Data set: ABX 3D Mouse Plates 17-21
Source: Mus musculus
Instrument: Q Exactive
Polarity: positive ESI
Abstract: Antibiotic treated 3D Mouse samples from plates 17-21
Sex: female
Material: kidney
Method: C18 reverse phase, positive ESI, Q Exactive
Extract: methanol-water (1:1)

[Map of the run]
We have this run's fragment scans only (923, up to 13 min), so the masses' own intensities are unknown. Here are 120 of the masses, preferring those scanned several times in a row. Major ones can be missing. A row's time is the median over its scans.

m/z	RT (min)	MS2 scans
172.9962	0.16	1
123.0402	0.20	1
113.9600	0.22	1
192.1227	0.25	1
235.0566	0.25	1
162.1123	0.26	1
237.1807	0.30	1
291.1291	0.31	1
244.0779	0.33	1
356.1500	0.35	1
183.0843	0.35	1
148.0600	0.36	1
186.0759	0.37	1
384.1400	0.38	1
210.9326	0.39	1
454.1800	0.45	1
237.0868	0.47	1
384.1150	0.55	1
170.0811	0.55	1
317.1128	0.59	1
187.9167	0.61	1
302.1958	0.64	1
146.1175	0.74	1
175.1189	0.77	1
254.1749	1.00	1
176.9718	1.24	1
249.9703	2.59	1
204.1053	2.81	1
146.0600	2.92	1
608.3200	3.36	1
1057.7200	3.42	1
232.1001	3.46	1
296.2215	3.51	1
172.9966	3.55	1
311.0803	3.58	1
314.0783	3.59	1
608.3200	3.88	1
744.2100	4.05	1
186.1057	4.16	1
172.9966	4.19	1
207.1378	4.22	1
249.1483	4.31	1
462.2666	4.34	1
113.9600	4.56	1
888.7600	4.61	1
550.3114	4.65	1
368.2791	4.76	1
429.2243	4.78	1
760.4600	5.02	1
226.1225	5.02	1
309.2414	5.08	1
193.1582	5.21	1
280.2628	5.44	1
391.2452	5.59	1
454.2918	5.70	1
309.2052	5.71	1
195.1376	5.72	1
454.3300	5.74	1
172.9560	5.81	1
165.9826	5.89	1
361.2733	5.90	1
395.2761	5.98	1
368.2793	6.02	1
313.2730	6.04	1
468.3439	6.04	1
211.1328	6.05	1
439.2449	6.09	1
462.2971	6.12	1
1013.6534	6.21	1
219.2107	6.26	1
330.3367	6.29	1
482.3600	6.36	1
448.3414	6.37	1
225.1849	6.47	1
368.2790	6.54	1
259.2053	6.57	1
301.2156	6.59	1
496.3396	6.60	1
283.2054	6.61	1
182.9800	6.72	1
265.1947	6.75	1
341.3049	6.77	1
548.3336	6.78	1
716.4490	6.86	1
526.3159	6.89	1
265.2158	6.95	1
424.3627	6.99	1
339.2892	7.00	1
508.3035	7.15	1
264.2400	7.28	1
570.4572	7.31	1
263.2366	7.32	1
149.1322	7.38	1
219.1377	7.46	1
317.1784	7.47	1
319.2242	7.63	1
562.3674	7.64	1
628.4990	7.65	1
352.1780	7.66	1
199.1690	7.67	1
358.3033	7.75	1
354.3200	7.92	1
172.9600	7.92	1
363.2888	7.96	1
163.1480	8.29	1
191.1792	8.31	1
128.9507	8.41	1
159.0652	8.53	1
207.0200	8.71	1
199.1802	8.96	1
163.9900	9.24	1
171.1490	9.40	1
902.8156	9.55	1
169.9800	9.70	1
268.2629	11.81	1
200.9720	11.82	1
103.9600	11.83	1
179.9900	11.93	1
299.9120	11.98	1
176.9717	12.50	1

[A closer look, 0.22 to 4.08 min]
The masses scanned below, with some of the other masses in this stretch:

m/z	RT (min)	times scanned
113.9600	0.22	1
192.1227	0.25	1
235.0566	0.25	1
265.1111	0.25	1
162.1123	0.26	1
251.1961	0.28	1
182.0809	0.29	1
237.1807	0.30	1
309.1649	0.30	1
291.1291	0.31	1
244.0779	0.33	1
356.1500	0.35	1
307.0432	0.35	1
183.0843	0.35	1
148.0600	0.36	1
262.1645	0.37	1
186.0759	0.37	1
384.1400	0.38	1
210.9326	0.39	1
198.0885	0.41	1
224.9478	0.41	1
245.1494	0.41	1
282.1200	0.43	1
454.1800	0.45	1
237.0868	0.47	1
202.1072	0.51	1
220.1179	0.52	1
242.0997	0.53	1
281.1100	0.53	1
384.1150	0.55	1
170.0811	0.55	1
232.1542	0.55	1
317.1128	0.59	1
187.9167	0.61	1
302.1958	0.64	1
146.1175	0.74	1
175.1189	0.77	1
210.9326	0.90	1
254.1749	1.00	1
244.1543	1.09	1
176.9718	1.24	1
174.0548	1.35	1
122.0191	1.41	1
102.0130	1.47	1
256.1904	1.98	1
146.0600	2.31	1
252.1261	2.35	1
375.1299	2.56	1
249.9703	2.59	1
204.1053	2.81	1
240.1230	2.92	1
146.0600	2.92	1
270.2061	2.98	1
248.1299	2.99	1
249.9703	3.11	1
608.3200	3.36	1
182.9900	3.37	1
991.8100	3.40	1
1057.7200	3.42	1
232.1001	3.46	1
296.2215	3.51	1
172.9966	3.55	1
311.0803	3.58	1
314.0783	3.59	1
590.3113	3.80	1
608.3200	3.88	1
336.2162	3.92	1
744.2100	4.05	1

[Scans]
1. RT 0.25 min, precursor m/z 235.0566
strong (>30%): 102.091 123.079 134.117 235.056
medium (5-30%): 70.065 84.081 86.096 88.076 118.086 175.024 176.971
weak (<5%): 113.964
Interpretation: Composition C6H13KN4NaO2+; not identified further. This ion alone may not settle the call. Estimated probability 0.94.
Annotated peaks: 70.065 C4H8N+; 84.081 C5H10N+; 86.096 C5H12N+; 88.076 C4H10NO+; 102.091 C5H12NO+; 118.086 C5H12NO2+; 175.024 C5H9KN2NaO+ loss of CH4N2O; 235.056 precursor

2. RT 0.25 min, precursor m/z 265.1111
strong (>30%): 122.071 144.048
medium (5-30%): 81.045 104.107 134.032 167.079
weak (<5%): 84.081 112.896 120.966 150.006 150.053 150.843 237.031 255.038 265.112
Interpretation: Composition C12H17N4OS+; not identified further. Estimated probability 1.00.
Annotated peaks: 81.045 C4H5N2+; 122.071 C6H8N3+; 144.048 C6H10NOS+; 265.112 precursor

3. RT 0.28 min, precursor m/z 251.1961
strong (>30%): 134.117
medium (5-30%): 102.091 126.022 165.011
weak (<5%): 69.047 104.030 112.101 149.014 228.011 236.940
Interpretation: Composition C11H27N2O4+; not identified further. Estimated probability 0.96.
Possible structures for C11H23NO4 [M+NH4]+ (probability): tert-butyl N,N-bis(2-methoxyethyl)carbamate, COCCN(CCOC)C(=O)OC(C)(C)C 31%; other 69%
Annotated peaks: 102.091 C5H12NO+; 134.117 C6H16NO2+

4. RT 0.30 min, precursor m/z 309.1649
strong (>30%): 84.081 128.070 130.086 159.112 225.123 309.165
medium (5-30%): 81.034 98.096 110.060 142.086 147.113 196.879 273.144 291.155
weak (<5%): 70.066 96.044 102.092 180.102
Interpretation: Formula C12H24N2O7, ion [M+H]+. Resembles fructosyl-lysine (NC(CCCCNCC(=O)C(O)C(O)C(O)CO)C(=O)O) but not peak for peak; possibly an isomer.
Annotated peaks: 81.034 C5H5O+; 84.081 C5H10N+; 96.044 C5H6NO+; 98.096 C6H12N+; 110.060 C6H8NO+; 128.070 C6H10NO2+; 130.086 C6H12NO2+; 147.113 C6H15N2O2+; 159.112 C7H15N2O2+; 180.102 C10H14NO2+; 225.123 C11H17N2O3+; 273.144 C12H21N2O5+ loss of 2 H2O; 291.155 C12H23N2O6+ loss of H2O; 309.165 precursor

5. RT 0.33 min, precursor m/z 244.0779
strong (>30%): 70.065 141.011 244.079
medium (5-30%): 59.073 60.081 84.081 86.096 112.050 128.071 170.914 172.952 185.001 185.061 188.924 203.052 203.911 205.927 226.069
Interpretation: Ion formula probably C8H15NNaO6+. This scan alone may not settle the call. Estimated probability 0.57.
Annotated peaks: 60.081 C3H10N+; 70.065 C4H8N+; 84.081 C5H10N+; 86.096 C5H12N+; 128.071 C6H10NO2+; 203.052 C6H12NaO6+ loss of C2H3N; 226.069 C8H13NNaO5+ loss of H2O; 244.079 precursor

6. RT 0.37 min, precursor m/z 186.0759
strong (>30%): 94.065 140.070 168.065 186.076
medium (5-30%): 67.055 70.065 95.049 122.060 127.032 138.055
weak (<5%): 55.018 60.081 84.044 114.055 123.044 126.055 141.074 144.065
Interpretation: Ion C8H12NO4+, likely [M+H]+ of C8H11NO4; structure open. Estimated probability 0.84.
Possible structures for C8H11NO4 [M+H]+ (probability): 2-aminooct-4-ynedioic acid, NC(CC#CCCC(=O)O)C(=O)O 21%; 3-[(E)-2-carboxyethenyl]pyrrolidine-2-carboxylic acid, O=C(O)C=CC1CCNC1C(=O)O 4%; 2-amino-4-prop-1-ynylpentanedioic acid, CC#CC(CC(N)C(=O)O)C(=O)O 4%; other 71%
Annotated peaks: 67.055 C5H7+; 70.065 C4H8N+; 94.065 C6H8N+ loss of C2H4O4; 95.049 C6H7O+ loss of C2H5NO3; 114.055 C5H8NO2+ loss of C3H4O2; 122.060 C7H8NO+ loss of CH2O2 + H2O; 138.055 C7H8NO2+ loss of CH4O2; 140.070 C7H10NO2+ loss of CH2O2; 168.065 C8H10NO3+ loss of H2O; 186.076 precursor

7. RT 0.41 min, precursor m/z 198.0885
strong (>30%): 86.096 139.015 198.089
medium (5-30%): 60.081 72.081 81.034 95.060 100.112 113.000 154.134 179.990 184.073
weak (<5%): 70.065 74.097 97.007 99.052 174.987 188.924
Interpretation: Composition C6H17NO4P+; not identified further. Estimated probability 0.91.
Possible structures for C6H16NO4P [M+H]+ (probability): 2-[hydroxy(methoxy)phosphoryl]oxyethyl-trimethylazanium, COP(=O)([O-])OCC[N+](C)(C)C 17%; other 83%
Annotated peaks: 60.081 C3H10N+; 72.081 C4H10N+; 81.034 C5H5O+; 86.096 C5H12N+; 100.112 C6H14N+ loss of H3PO4; 113.000 CH6O4P+ loss of C5H11N; 139.015 C3H8O4P+ loss of C3H9N; 184.073 C5H15NO4P+ loss of CH2; 198.089 precursor

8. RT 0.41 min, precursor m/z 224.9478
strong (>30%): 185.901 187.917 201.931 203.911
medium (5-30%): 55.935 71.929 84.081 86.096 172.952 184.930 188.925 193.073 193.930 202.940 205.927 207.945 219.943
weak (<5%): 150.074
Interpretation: Reads as inorganic or metal-containing ion. Estimated probability 0.80.

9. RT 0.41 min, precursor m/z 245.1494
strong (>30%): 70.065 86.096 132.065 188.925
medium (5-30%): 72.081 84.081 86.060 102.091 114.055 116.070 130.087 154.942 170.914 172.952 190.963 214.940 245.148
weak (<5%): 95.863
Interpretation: Ion C11H21N2O4+, likely [M+H]+ of C11H20N2O4; structure open. Estimated probability 0.96.
Possible structures for C11H20N2O4 [M+H]+ (probability): CC(C)CC(N)C(=O)N1CC(O)CC1C(=O)O 27%; isoleucyl-hydroxyproline, CCC(C)C(N)C(=O)N1CC(O)CC1C(=O)O 22%; other 51%
Annotated peaks: 70.065 C4H8N+; 72.081 C4H10N+; 84.081 C5H10N+; 86.060 C4H8NO+; 86.096 C5H12N+; 102.091 C5H12NO+; 114.055 C5H8NO2+; 116.070 C5H10NO2+; 130.087 C6H12NO2+; 132.065 C5H10NO3+; 245.148 precursor

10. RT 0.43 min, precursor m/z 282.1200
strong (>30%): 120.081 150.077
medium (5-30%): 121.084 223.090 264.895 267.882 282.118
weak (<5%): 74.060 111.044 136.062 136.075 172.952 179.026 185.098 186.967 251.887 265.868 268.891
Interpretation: Composition C11H16N5O4+; not identified further. Estimated probability 1.00.
Annotated peaks: 120.081 C8H10N+; 136.062 C5H6N5+; 150.077 C6H8N5+; 282.118 precursor

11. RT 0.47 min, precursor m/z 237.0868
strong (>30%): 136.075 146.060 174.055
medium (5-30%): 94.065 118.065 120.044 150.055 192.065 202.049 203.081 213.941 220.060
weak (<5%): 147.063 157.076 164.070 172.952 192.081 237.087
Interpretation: Putatively Formylkynurenine (C11H12N2O4, [M+H]+): c1cccc(C(=O)CC(N)C(=O)O)c1NC=O Stereochemistry is not determined.
Annotated peaks: 94.065 C6H8N+; 118.065 C8H8N+; 120.044 C7H6NO+; 136.075 C8H10NO+; 146.060 C9H8NO+ loss of C2H5NO3; 150.055 C8H8NO2+ loss of C3H5NO2; 164.070 C9H10NO2+ loss of C2H3NO2; 174.055 C10H8NO2+ loss of CH5NO2; 192.065 C10H10NO3+ loss of CH3NO; 202.049 C11H8NO3+ loss of H2O + NH3; 220.060 C11H10NO4+ loss of NH3; 237.087 precursor

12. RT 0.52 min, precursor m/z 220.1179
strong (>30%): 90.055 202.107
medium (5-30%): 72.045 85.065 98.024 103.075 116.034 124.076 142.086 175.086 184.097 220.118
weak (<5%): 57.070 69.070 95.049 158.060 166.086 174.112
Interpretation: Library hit: pantothenic acid; C9H17NO5; [M+H]+; CC(C)(CO)C(O)C(=O)NCCC(=O)O.
Annotated peaks: 57.070 C4H9+; 69.070 C5H9+; 72.045 C3H6NO+; 85.065 C5H9O+; 90.055 C3H8NO2+; 95.049 C6H7O+; 98.024 C4H4NO2+; 103.075 C5H11O2+; 116.034 C4H6NO3+; 124.076 C7H10NO+; 142.086 C7H12NO2+ loss of C2H6O3; 166.086 C9H12NO2+ loss of 3 H2O; 174.112 C8H16NO3+ loss of CH2O2; 184.097 C9H14NO3+ loss of 2 H2O; 202.107 C9H16NO4+ loss of H2O; 220.118 precursor

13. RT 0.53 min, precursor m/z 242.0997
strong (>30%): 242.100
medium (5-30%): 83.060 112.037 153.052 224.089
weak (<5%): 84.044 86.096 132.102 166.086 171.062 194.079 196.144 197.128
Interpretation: Elutes with scan 12, and the two masses fit one molecule, C9H17NO5, as [M+H]+ there and [M+Na]+ here. Level 2: pantothenic acid | C9H17NO5 | [M+Na]+ | C(=O)(O)CCNC(=O)C(O)C(C)(C)CO.
Annotated peaks: 112.037 C3H7NNaO2+; 153.052 C6H10NaO3+ loss of C3H7NO2; 171.062 C6H12NaO4+ loss of C3H5NO; 194.079 C8H13NNaO3+ loss of CH4O2; 224.089 C9H15NNaO4+ loss of H2O; 242.100 precursor

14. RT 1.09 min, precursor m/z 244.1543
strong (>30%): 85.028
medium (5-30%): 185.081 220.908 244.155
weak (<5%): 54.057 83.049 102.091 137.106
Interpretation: Composition C12H22NO4+; not identified further. Estimated probability 1.00. Class: Fatty Acyls.
Annotated peaks: 83.049 C5H7O+; 85.028 C4H5O2+; 185.081 C9H13O4+ loss of C3H9N; 244.155 precursor

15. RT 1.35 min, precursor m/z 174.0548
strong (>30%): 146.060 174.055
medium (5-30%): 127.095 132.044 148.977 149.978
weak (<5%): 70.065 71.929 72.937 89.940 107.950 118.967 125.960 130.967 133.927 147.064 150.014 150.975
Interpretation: Composition C10H8NO2+; not identified further. Estimated probability 1.00.
Annotated peaks: 132.044 C8H6NO+ loss of C2H2O; 146.060 C9H8NO+ loss of CO; 174.055 precursor

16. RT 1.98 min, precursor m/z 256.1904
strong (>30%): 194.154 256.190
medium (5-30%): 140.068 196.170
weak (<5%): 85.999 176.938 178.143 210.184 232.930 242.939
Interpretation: C14H26NO3+ fits the precursor's mass; [M+H]+ of C14H25NO3. Structure not assigned.
Annotated peaks: 194.154 C12H20NO+ loss of C2H6O2; 196.170 C12H22NO+ loss of C2H4O2; 210.184 C13H24NO+ loss of CH2O2; 256.190 precursor

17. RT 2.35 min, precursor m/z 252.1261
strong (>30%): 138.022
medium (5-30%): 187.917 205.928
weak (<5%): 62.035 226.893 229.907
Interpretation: Formula candidates: C10H22NO4S+, score 0.10. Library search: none.

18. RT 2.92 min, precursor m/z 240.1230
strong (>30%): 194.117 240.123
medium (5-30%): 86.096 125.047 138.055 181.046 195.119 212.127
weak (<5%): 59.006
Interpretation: Ion C12H18NO4+, likely [M+H]+ of C12H17NO4; structure open. Estimated probability 0.97.
Possible structures for C12H17NO4 [M+H]+ (probability): CC(C)CC(Nc1ccc(O)c(O)c1)C(=O)O (in silico) 16%; other 84%
Annotated peaks: 86.096 C5H12N+; 125.047 C6H7NO2+•; 138.055 C7H8NO2+; 194.117 C11H16NO2+ loss of CH2O2; 212.127 C11H18NO3+ loss of CO; 240.123 precursor

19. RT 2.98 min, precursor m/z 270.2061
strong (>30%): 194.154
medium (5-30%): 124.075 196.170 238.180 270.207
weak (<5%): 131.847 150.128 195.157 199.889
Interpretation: Ion formula probably C15H28NO3+. Estimated probability 0.56.
Annotated peaks: 124.075 C7H10NO+; 194.154 C12H20NO+ loss of C3H8O2; 196.170 C12H22NO+ loss of C3H6O2; 238.180 C14H24NO2+ loss of CH4O; 270.207 precursor

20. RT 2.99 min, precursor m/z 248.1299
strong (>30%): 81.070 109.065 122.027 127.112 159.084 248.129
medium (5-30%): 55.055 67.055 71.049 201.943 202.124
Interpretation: Losses from the precursor: CH2O2 to 202.124. Low-mass fragments fit 127.112 C8H15O+, 109.065 C7H9O+, 81.070 C6H9+, 71.049 C4H7O+, 67.055 C5H7+, 55.055 C4H7+. No formula scored well. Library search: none.

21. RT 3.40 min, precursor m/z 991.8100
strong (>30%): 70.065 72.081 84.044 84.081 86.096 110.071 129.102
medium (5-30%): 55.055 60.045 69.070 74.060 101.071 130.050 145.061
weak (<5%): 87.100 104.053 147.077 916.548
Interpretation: Low-mass fragments fit 145.061 C5H9N2O3+, 130.050 C5H8NO3+, 129.102 C6H13N2O+, 110.071 C5H8N3+, 101.071 C4H9N2O+, 86.096 C5H12N+, 84.081 C5H10N+, 84.044 C4H6NO+, 74.060 C3H8NO+, 72.081 C4H10N+, 70.065 C4H8N+, 69.070 C5H9+, 60.045 C2H6NO+, 55.055 C4H7+. Often a marker: 110.071 (histidine immonium), 86.096 (leucine or isoleucine immonium), 84.081 (lysine or pipecolate immonium); isomers are possible. No formula scored well. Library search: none.

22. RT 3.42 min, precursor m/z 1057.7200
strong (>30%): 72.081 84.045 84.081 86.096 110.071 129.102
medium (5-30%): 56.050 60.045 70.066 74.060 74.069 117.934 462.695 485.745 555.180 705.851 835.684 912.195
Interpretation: Low-mass fragments fit 129.102 C6H13N2O+, 110.071 C5H8N3+, 86.096 C5H12N+, 84.081 C5H10N+, 84.045 C4H6NO+, 74.060 C3H8NO+, 72.081 C4H10N+, 70.066 C4H8N+. Often a marker: 110.071 (histidine immonium), 86.096 (leucine or isoleucine immonium), 84.081 (lysine or pipecolate immonium); isomers are possible. No formula scored well. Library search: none.

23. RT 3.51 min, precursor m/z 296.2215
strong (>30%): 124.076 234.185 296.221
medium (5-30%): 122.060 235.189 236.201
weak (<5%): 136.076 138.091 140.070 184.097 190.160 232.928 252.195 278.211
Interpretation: Ion formula probably C17H30NO3+. Estimated probability 0.83.
Annotated peaks: 122.060 C7H8NO+; 124.076 C7H10NO+; 234.185 C15H24NO+ loss of C2H6O2; 236.201 C15H26NO+ loss of C2H4O2; 296.221 precursor

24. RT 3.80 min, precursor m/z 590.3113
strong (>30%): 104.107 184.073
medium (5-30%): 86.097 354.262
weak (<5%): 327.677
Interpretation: Ion formula probably C28H49NO10P+. Estimated probability 0.51.
Possible structures (probability): 2-(prostaglandin G2)-glycero-3-phosphocholine, CCCCCC(C=CC1C2CC(OO2)C1CC=CCCCC(=O)OC(CO)COP(=O)([O-])OCC[N+](C)(C)C)OO as [M+H-H2O]+ 7%; CCC=CCC(O)C=CC1C2CC(OO2)C1CC=CCCCC(=O)OC(CO)COP(=O)([O-])OCC[N+](C)(C)C as [M+H]+ (in silico) 4%; other 89%
Annotated peaks: 86.097 C5H12N+; 104.107 C5H14NO+; 184.073 C5H15NO4P+

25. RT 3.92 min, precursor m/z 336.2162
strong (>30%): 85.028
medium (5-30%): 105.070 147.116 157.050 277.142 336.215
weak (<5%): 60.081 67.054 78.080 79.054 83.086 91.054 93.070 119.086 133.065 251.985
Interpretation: Composition C19H30NO4+; not identified further. Estimated probability 1.00.
Annotated peaks: 60.081 C3H10N+; 85.028 C4H5O2+; 91.054 C7H7+; 105.070 C8H9+; 147.116 C11H15+; 157.050 C7H9O4+; 336.215 precursor

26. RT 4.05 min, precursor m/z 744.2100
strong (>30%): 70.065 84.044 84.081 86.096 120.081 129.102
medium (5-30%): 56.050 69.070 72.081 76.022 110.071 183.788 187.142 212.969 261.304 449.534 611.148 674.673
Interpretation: Low-mass fragments fit 129.102 C6H13N2O+, 120.081 C8H10N+, 110.071 C5H8N3+, 86.096 C5H12N+, 84.081 C5H10N+, 84.044 C4H6NO+, 72.081 C4H10N+, 70.065 C4H8N+, 69.070 C5H9+, 56.050 C3H6N+. Often a marker: 120.081 (phenylalanine immonium), 86.096 (leucine or isoleucine immonium), 84.081 (lysine or pipecolate immonium); isomers are possible. No formula scored well. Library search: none.

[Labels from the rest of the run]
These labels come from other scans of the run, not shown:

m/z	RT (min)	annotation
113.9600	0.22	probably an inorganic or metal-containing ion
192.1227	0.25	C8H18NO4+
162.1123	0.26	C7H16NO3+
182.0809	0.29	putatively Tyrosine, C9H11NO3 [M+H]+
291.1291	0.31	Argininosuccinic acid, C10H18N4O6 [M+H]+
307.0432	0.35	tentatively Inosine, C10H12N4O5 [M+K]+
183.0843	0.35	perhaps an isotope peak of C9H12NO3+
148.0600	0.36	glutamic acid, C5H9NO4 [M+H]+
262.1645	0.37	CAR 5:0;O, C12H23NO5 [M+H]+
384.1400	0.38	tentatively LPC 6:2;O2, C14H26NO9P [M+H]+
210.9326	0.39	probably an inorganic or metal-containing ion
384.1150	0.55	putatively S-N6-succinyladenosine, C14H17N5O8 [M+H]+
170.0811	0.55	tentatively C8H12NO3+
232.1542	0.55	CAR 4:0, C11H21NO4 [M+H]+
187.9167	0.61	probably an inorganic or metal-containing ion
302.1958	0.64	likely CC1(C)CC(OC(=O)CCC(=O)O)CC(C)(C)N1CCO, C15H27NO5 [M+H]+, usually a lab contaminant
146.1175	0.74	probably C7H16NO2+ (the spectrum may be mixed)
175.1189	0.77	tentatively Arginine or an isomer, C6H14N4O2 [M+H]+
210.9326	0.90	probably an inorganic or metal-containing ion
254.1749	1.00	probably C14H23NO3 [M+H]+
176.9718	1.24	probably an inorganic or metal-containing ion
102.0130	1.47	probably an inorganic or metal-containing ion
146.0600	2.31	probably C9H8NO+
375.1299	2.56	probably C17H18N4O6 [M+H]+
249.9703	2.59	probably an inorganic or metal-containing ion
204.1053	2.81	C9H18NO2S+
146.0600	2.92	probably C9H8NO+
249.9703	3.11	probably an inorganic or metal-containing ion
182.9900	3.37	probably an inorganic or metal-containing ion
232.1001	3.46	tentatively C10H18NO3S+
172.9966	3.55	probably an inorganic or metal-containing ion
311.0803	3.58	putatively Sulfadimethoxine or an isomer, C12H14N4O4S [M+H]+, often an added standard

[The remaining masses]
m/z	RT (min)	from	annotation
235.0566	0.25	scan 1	probably C6H13KN4NaO2+
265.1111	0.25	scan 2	C12H17N4OS+
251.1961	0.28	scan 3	C11H27N2O4+
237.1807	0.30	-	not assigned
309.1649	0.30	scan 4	tentatively fructosyl-lysine or an isomer, C12H24N2O7 [M+H]+
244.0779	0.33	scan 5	tentatively C8H15NNaO6+
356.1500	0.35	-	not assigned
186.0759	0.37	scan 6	probably C8H11NO4 [M+H]+
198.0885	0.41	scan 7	C6H17NO4P+
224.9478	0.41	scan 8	probably an inorganic or metal-containing ion
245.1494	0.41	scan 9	probably C11H20N2O4 [M+H]+
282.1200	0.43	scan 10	C11H16N5O4+
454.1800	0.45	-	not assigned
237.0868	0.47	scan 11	putatively Formylkynurenine, C11H12N2O4 [M+H]+
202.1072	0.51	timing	probably [M+H-H2O]+ of the molecule that gives 220.1179 (putatively pantothenic acid)
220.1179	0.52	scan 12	putatively pantothenic acid, C9H17NO5 [M+H]+
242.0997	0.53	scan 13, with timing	probably [M+Na]+ of the molecule that gives 220.1179 (putatively pantothenic acid)
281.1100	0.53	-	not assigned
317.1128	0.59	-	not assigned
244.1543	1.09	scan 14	C12H22NO4+
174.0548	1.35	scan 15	C10H8NO2+
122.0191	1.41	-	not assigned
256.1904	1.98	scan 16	probably C14H25NO3 [M+H]+
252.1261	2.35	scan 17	not assigned
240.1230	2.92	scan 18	probably C12H17NO4 [M+H]+
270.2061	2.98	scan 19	tentatively C15H28NO3+
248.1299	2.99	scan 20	not assigned
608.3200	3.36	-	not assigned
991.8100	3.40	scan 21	not assigned
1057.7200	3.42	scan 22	not assigned
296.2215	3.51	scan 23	tentatively C17H30NO3+
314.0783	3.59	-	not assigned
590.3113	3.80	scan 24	tentatively C28H49NO10P+
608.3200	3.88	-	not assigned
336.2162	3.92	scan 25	C19H30NO4+
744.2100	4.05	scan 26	not assigned

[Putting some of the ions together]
- At 0.52 min, 3 masses probably come from one molecule, putatively pantothenic acid (C9H17NO5): 220.1179 [M+H]+, 242.0997 [M+Na]+ and 202.1072 [M+H-H2O]+.